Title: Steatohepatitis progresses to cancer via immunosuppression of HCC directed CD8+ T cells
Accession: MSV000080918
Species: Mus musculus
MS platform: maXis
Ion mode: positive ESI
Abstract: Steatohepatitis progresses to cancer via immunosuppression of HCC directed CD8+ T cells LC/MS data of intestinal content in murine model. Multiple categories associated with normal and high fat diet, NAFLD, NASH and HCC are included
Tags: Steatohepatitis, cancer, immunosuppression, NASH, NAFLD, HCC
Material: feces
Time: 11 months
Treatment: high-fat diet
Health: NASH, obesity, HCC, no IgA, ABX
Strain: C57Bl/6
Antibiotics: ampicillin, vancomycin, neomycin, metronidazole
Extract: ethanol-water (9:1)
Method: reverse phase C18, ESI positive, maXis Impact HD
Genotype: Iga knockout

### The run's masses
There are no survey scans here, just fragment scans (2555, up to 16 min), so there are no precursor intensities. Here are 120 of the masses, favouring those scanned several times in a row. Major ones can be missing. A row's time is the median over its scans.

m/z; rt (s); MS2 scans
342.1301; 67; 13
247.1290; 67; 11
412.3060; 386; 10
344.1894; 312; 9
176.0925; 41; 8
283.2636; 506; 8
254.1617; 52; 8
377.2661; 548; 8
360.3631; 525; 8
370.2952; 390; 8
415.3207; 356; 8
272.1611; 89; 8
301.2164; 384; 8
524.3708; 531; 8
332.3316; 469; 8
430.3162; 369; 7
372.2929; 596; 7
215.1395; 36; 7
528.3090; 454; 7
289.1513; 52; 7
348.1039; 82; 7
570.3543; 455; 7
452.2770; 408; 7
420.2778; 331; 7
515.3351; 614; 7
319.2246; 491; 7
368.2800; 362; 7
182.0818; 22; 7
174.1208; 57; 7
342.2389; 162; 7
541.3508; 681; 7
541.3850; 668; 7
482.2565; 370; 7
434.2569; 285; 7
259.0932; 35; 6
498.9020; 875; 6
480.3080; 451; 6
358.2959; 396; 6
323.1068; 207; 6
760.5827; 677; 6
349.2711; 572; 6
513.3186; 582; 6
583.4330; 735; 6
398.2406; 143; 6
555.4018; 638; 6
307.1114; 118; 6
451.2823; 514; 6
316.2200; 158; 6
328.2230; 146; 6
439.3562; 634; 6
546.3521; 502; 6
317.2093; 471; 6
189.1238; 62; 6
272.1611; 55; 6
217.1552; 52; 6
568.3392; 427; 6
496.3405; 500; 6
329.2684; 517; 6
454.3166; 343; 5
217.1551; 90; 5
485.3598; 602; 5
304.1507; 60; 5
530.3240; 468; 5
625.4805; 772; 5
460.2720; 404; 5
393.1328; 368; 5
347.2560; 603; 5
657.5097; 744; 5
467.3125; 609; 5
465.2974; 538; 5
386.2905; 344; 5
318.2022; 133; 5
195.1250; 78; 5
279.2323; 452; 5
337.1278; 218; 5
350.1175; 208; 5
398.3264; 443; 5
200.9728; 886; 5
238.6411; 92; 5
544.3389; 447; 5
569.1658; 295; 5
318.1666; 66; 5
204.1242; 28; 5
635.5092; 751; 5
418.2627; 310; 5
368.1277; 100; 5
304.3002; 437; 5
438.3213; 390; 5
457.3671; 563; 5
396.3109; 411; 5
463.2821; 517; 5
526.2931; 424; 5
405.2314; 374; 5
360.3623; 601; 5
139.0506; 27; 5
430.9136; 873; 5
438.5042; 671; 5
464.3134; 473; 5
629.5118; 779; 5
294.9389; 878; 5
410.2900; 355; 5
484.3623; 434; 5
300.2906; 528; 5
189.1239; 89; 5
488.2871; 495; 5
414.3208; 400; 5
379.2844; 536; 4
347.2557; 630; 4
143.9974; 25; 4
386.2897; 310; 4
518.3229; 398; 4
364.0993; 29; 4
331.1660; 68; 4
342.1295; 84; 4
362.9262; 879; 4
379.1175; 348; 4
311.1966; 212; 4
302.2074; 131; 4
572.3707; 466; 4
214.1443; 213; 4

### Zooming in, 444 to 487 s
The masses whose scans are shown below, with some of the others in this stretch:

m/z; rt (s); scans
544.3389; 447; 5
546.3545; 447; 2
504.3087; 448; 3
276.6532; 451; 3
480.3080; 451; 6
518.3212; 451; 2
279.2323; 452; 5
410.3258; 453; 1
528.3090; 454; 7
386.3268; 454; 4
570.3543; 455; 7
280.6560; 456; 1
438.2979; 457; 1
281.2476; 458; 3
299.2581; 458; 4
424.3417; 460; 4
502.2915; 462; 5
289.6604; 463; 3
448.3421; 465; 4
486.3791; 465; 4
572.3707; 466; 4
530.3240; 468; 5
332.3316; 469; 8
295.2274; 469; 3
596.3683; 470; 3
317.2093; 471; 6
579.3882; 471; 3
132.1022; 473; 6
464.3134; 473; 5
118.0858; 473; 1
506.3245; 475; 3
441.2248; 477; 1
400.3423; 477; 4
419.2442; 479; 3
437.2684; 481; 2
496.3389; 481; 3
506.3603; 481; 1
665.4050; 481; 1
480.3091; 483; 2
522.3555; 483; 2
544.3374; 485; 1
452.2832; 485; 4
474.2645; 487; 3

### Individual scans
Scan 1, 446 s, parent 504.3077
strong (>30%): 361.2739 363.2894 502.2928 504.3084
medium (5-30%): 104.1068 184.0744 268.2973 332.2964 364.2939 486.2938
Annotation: The ion is C25H47NO7P+. Class: Glycerophospholipids.
Peak formulas, by exact mass:
104.1068 C5H14NO+
332.2964 C22H38NO+
361.2739 C23H37O3+
363.2894 C23H39O3+
504.3084 precursor

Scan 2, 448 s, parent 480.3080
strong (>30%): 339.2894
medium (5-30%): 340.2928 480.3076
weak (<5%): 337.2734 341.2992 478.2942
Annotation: LPE 18:1, C23H46NO7P, [M+H]+; lysophosphatidylethanolamine by its class-specific fragments. The chain is known only by its carbons and double bonds.
Peak formulas, by exact mass:
339.2894 C21H39O3+
480.3076 precursor

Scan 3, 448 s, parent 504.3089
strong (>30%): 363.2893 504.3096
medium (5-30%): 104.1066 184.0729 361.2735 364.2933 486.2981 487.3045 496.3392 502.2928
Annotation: The ion is C25H47NO7P+. Class: Glycerophospholipids.
Peak formulas, by exact mass:
104.1066 C5H14NO+
184.0729 C5H15NO4P+
361.2735 C23H37O3+
363.2893 C23H39O3+
486.2981 C25H45NO6P+ (H2O lost)
504.3096 precursor

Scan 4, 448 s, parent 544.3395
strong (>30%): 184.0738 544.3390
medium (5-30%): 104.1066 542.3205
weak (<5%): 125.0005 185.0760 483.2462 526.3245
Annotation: Fragments are those of a lysophosphatidylcholine. Mass fits LPC 20:4, C28H50NO7P, as [M+H]+.
Peak formulas, by exact mass:
104.1066 C5H14NO+
184.0738 C5H15NO4P+
544.3390 precursor

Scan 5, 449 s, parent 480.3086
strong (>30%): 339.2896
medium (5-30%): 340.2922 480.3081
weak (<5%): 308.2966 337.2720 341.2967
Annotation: Level 3: LPE 18:1 | C23H46NO7P | [M+H]+.
Peak formulas, by exact mass:
339.2896 C21H39O3+
480.3081 precursor

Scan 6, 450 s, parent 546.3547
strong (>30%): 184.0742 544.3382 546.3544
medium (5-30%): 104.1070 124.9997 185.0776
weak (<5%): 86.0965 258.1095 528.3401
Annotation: [M+H]+ of LPC 20:3, C28H52NO7P (rule-based lipid annotation).
Peak formulas, by exact mass:
104.1070 C5H14NO+
124.9997 C2H6O4P+
184.0742 C5H15NO4P+
546.3544 precursor

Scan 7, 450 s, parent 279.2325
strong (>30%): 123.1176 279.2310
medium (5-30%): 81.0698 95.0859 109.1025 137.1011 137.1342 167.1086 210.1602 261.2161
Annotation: The ion is C18H31O2+.
Peak formulas, by exact mass:
81.0698 C6H9+
95.0859 C7H11+
109.1025 C8H13+
123.1176 C9H15+
279.2310 precursor

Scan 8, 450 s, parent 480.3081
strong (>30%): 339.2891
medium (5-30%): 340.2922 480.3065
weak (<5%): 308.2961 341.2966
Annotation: Level 3: LPE 18:1 | C23H46NO7P | [M+H]+.
Peak formulas, by exact mass:
339.2891 C21H39O3+
480.3065 precursor

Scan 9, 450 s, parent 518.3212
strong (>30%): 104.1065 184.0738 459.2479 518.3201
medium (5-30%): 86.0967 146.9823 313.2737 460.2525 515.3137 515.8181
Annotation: The ion is C24H50NNaO7P+. Class: Glycerophospholipids.
Peak formulas, by exact mass:
86.0967 C5H12N+
104.1065 C5H14NO+
146.9823 C2H5NaO4P+
313.2737 C19H37O3+
459.2479 C21H41NaO7P+ (C3H9N lost)
518.3201 precursor

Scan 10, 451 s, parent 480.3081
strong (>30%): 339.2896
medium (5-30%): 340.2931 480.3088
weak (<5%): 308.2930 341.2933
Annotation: LPE 18:1, C23H46NO7P, [M+H]+; lysophosphatidylethanolamine by its class-specific fragments.
Peak formulas, by exact mass:
339.2896 C21H39O3+
480.3088 precursor

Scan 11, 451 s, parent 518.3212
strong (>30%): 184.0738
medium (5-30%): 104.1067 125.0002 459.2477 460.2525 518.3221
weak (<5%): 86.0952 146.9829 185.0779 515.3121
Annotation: The ion is C24H50NNaO7P+.
Peak formulas, by exact mass:
104.1067 C5H14NO+
459.2477 C21H41NaO7P+ (C3H9N lost)
518.3221 precursor

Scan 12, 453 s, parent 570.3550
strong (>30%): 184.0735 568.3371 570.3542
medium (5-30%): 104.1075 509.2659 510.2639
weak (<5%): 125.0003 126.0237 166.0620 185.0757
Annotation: Fragments are those of a lysophosphatidylcholine. Mass fits LPC 22:5, C30H52NO7P, as [M+H]+.
Peak formulas, by exact mass:
104.1075 C5H14NO+
184.0735 C5H15NO4P+
570.3542 precursor

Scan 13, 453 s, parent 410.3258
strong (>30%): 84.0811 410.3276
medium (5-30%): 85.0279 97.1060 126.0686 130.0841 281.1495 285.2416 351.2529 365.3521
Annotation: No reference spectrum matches. Formula candidates: C24H44NO4+, score 0.54. Under C24H44NO4+: assigned product ions: 351.2529 C21H35O4+, 285.2416 C17H33O3+, 85.0279 C4H5O2+. Precursor loses C3H9N to 351.2529.

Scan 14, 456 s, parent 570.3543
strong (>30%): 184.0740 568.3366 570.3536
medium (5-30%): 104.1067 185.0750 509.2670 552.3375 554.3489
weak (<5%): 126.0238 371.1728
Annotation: LPC 22:5, C30H52NO7P, [M+H]+; lysophosphatidylcholine by its class-specific fragments. The chain is known only by its carbons and double bonds.
Peak formulas, by exact mass:
104.1067 C5H14NO+
184.0740 C5H15NO4P+
570.3536 precursor

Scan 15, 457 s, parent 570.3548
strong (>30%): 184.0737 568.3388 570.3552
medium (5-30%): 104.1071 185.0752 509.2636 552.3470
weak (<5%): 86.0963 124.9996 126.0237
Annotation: LPC 22:5, C30H52NO7P, [M+H]+; lysophosphatidylcholine by its class-specific fragments.
Peak formulas, by exact mass:
104.1071 C5H14NO+
124.9996 C2H6O4P+
184.0737 C5H15NO4P+
552.3470 C30H51NO6P+ (H2O lost)
570.3552 precursor

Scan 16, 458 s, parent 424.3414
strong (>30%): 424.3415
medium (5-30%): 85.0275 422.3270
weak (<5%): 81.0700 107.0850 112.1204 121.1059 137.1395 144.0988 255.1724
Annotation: The ion is C25H46NO4+. Class: Fatty Acyls.
Peak formulas, by exact mass:
81.0700 C6H9+
85.0275 C4H5O2+
107.0850 C8H11+
424.3415 precursor

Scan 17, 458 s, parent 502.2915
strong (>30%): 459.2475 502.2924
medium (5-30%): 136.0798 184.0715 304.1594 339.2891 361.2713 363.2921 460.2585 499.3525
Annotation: The ion is C23H46NNaO7P+.
Peak formulas, by exact mass:
361.2713 C21H38NaO3+
459.2475 C21H41NaO7P+ (C2H5N lost)
502.2924 precursor

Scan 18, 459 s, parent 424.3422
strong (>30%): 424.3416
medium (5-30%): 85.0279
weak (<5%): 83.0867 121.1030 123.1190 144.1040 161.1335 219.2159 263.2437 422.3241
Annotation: The ion is C25H46NO4+. Class: Fatty Acyls.
Peak formulas, by exact mass:
83.0867 C6H11+
85.0279 C4H5O2+
161.1335 C12H17+
424.3416 precursor

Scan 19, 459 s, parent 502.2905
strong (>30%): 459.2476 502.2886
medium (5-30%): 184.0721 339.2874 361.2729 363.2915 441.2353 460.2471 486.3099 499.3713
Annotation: The ion is C23H46NNaO7P+. Class: Glycerophospholipids.
Peak formulas, by exact mass:
361.2729 C21H38NaO3+
441.2353 C21H39NaO6P+ (C2H7NO lost)
459.2476 C21H41NaO7P+ (C2H5N lost)
460.2471 C20H40NNaO7P+ (C3H6 lost)
502.2886 precursor

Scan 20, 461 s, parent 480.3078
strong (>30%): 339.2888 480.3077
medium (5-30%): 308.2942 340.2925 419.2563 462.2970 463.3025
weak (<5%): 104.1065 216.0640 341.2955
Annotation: lysophosphatidylethanolamine; LPE 18:1; C23H46NO7P; [M+H]+.
Peak formulas, by exact mass:
308.2942 C20H38NO+
339.2888 C21H39O3+
419.2563 C21H40O6P+ (C2H7NO lost)
462.2970 C23H45NO6P+ (H2O lost)
480.3077 precursor

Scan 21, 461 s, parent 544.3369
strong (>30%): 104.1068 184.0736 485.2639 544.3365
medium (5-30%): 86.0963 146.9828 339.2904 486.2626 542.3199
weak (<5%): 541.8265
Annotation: The ion is C26H52NNaO7P+. Class: Glycerophospholipids.
Peak formulas, by exact mass:
86.0963 C5H12N+
104.1068 C5H14NO+
146.9828 C2H5NaO4P+
485.2639 C23H43NaO7P+ (C3H9N lost)
486.2626 C22H42NNaO7P+ (C4H10 lost)
544.3365 precursor

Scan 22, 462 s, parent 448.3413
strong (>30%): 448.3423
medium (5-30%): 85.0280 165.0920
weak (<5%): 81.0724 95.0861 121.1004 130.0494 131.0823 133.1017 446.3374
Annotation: The ion is C27H46NO4+.
Peak formulas, by exact mass:
85.0280 C4H5O2+
95.0861 C7H11+
121.1004 C9H13+
130.0494 C5H8NO3+
133.1017 C10H13+
165.0920 C10H13O2+
448.3423 precursor

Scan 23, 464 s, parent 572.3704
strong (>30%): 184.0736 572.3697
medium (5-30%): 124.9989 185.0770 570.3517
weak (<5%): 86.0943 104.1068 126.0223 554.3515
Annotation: Fragments are those of a lysophosphatidylcholine. Mass fits LPC 22:4, C30H54NO7P, as [M+H]+.
Peak formulas, by exact mass:
124.9989 C2H6O4P+
184.0736 C5H15NO4P+
572.3697 precursor

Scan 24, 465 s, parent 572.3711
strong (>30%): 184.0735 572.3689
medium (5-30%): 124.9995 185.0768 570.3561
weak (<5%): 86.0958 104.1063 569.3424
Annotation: Level 3: LPC 22:4 | C30H54NO7P | [M+H]+.
Peak formulas, by exact mass:
124.9995 C2H6O4P+
184.0735 C5H15NO4P+
572.3689 precursor

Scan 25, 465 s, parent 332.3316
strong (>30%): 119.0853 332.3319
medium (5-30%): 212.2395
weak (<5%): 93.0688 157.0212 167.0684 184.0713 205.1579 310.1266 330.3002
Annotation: The ion is C23H42N+.
Peak formulas, by exact mass:
93.0688 C7H9+
119.0853 C9H11+
332.3319 precursor

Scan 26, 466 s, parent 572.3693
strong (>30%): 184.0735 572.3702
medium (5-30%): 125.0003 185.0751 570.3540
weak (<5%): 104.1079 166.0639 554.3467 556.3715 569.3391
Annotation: Fragments are those of a lysophosphatidylcholine. Mass fits LPC 22:4, C30H54NO7P, as [M+H]+.
Peak formulas, by exact mass:
125.0003 C2H6O4P+
184.0735 C5H15NO4P+
572.3702 precursor

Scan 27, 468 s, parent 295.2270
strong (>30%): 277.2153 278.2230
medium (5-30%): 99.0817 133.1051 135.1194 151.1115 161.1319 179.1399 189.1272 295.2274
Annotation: The ion is C18H31O3+. Class: Fatty Acyls.
Peak formulas, by exact mass:
99.0817 C6H11O+
151.1115 C10H15O+
161.1319 C12H17+
277.2153 C18H29O2+ (H2O lost)
295.2274 precursor

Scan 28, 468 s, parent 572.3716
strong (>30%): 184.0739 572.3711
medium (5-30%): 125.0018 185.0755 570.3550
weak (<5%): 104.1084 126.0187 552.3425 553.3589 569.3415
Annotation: Level 3: LPC 22:4 | C30H54NO7P | [M+H]+.
Peak formulas, by exact mass:
184.0739 C5H15NO4P+
572.3711 precursor

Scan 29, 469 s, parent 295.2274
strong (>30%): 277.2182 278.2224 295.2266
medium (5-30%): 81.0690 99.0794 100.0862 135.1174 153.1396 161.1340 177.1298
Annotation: The ion is C18H31O3+.
Peak formulas, by exact mass:
81.0690 C6H9+
99.0794 C6H11O+
135.1174 C10H15+
161.1340 C12H17+
277.2182 C18H29O2+ (H2O lost)
295.2266 precursor

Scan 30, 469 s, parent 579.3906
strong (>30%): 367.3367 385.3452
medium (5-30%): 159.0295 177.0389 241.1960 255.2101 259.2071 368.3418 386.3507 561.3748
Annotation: The ion is C33H55O8+.
Peak formulas, by exact mass:
159.0295 C6H7O5+
177.0389 C6H9O6+
241.1960 C18H25+
255.2101 C19H27+
259.2071 C18H27O+
367.3367 C27H43+
385.3452 C27H45O+
561.3748 C33H53O7+ (H2O lost)

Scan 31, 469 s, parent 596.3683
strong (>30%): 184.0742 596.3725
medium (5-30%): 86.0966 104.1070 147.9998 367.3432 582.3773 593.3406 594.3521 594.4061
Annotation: Level 3: LPC 24:6 | C32H54NO7P | [M+H]+.
Peak formulas, by exact mass:
86.0966 C5H12N+
104.1070 C5H14NO+
184.0742 C5H15NO4P+
596.3725 precursor

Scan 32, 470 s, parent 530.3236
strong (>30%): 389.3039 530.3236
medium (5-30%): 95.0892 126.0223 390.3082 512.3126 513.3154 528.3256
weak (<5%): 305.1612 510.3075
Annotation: Fragments are those of a lysophosphatidylethanolamine. Mass fits LPE 22:4, C27H48NO7P, as [M+H]+.
Peak formulas, by exact mass:
389.3039 C25H41O3+
512.3126 C27H47NO6P+ (H2O lost)
530.3236 precursor

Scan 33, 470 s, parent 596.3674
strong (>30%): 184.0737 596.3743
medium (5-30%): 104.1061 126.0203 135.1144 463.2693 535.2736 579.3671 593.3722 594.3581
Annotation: Tentatively the lipid LPC 24:6 (C32H54NO7P, [M+H]+). A better scan would help confirm this.
Peak formulas, by exact mass:
104.1061 C5H14NO+
184.0737 C5H15NO4P+
596.3743 precursor

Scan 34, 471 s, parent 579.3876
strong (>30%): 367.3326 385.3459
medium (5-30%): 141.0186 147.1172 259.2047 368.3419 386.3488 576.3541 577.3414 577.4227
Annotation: The ion is C33H55O8+.
Peak formulas, by exact mass:
141.0186 C6H5O4+
147.1172 C11H15+
259.2047 C18H27O+
385.3459 C27H45O+

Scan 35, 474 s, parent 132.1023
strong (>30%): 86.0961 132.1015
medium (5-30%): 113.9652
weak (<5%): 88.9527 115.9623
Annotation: Tentatively Leucine, CC(C)CC(N)C(=O)O or a related isomer (C6H13NO2, [M+H]+).
Peak formulas, by exact mass:
86.0961 C5H12N+ (CH2O2 lost)
132.1015 precursor

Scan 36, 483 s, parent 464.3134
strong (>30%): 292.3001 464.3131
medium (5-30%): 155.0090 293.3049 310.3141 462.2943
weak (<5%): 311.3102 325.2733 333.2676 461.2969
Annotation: The ion is C23H47NO6P+. A better scan would help confirm this.
Peak formulas, by exact mass:
292.3001 C20H38N+
325.2733 C20H37O3+
464.3131 precursor

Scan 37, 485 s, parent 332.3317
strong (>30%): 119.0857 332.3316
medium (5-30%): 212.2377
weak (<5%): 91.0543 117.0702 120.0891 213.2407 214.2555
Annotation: Likely dodecyl-[(4-ethylphenyl)methyl]-dimethylazanium, CCCCCCCCCCCC[N+](C)(C)Cc1ccc(CC)cc1 or a close isomer (C23H42N, [M]+).
Peak formulas, by exact mass:
119.0857 C9H11+
212.2377 C14H30N+
332.3316 precursor

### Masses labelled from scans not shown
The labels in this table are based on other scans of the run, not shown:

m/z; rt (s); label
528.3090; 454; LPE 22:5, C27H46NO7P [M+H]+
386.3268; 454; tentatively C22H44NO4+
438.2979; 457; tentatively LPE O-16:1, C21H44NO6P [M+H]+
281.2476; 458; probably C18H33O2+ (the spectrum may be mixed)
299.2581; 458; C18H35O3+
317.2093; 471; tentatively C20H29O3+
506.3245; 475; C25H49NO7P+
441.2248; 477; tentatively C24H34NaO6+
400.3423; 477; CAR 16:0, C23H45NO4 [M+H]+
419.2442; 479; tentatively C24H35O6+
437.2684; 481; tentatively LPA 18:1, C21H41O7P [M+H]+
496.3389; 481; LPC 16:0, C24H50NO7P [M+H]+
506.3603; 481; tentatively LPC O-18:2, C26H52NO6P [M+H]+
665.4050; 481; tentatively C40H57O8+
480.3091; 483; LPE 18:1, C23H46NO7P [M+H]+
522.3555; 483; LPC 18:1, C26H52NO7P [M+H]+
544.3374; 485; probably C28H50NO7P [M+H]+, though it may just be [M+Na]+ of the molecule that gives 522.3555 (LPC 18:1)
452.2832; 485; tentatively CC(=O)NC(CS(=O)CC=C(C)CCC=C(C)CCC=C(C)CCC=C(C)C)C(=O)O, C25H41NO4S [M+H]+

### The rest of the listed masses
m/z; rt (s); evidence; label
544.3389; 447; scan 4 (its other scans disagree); LPC 20:4, C28H50NO7P [M+H]+
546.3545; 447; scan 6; LPC 20:3, C28H52NO7P [M+H]+
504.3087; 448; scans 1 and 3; C25H47NO7P+
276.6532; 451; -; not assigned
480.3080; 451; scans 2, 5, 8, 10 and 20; LPE 18:1, C23H46NO7P [M+H]+
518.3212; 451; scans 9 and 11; C24H50NNaO7P+
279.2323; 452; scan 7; C18H31O2+
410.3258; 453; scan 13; not assigned
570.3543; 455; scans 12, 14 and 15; LPC 22:5, C30H52NO7P [M+H]+
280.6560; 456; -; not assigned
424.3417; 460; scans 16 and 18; C25H46NO4+
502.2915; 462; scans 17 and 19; C23H46NNaO7P+
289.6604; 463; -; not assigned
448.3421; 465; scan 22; C27H46NO4+
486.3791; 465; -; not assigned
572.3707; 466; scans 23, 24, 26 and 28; LPC 22:4, C30H54NO7P [M+H]+
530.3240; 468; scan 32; LPE 22:4, C27H48NO7P [M+H]+
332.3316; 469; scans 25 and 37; likely dodecyl-[(4-ethylphenyl)methyl]-dimethylazanium or an isomer, C23H42N [M]+, usually a lab contaminant
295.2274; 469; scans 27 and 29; C18H31O3+
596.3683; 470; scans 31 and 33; LPC 24:6, C32H54NO7P [M+H]+
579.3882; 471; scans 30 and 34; C33H55O8+
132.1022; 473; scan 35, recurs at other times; tentatively Leucine or an isomer, C6H13NO2 [M+H]+ (perhaps background, or a peak's tail)
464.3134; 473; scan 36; probably C23H47NO6P+
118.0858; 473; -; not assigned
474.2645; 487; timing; probably [M+Na]+ of the molecule that gives 452.2832 (C25H41NO4S)

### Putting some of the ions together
- At 485 s, 2 masses probably come from one molecule, tentatively CC(=O)NC(CS(=O)CC=C(C)CCC=C(C)CCC=C(C)CCC=C(C)C)C(=O)O (C25H41NO4S): 452.2832 [M+H]+ and 474.2645 [M+Na]+.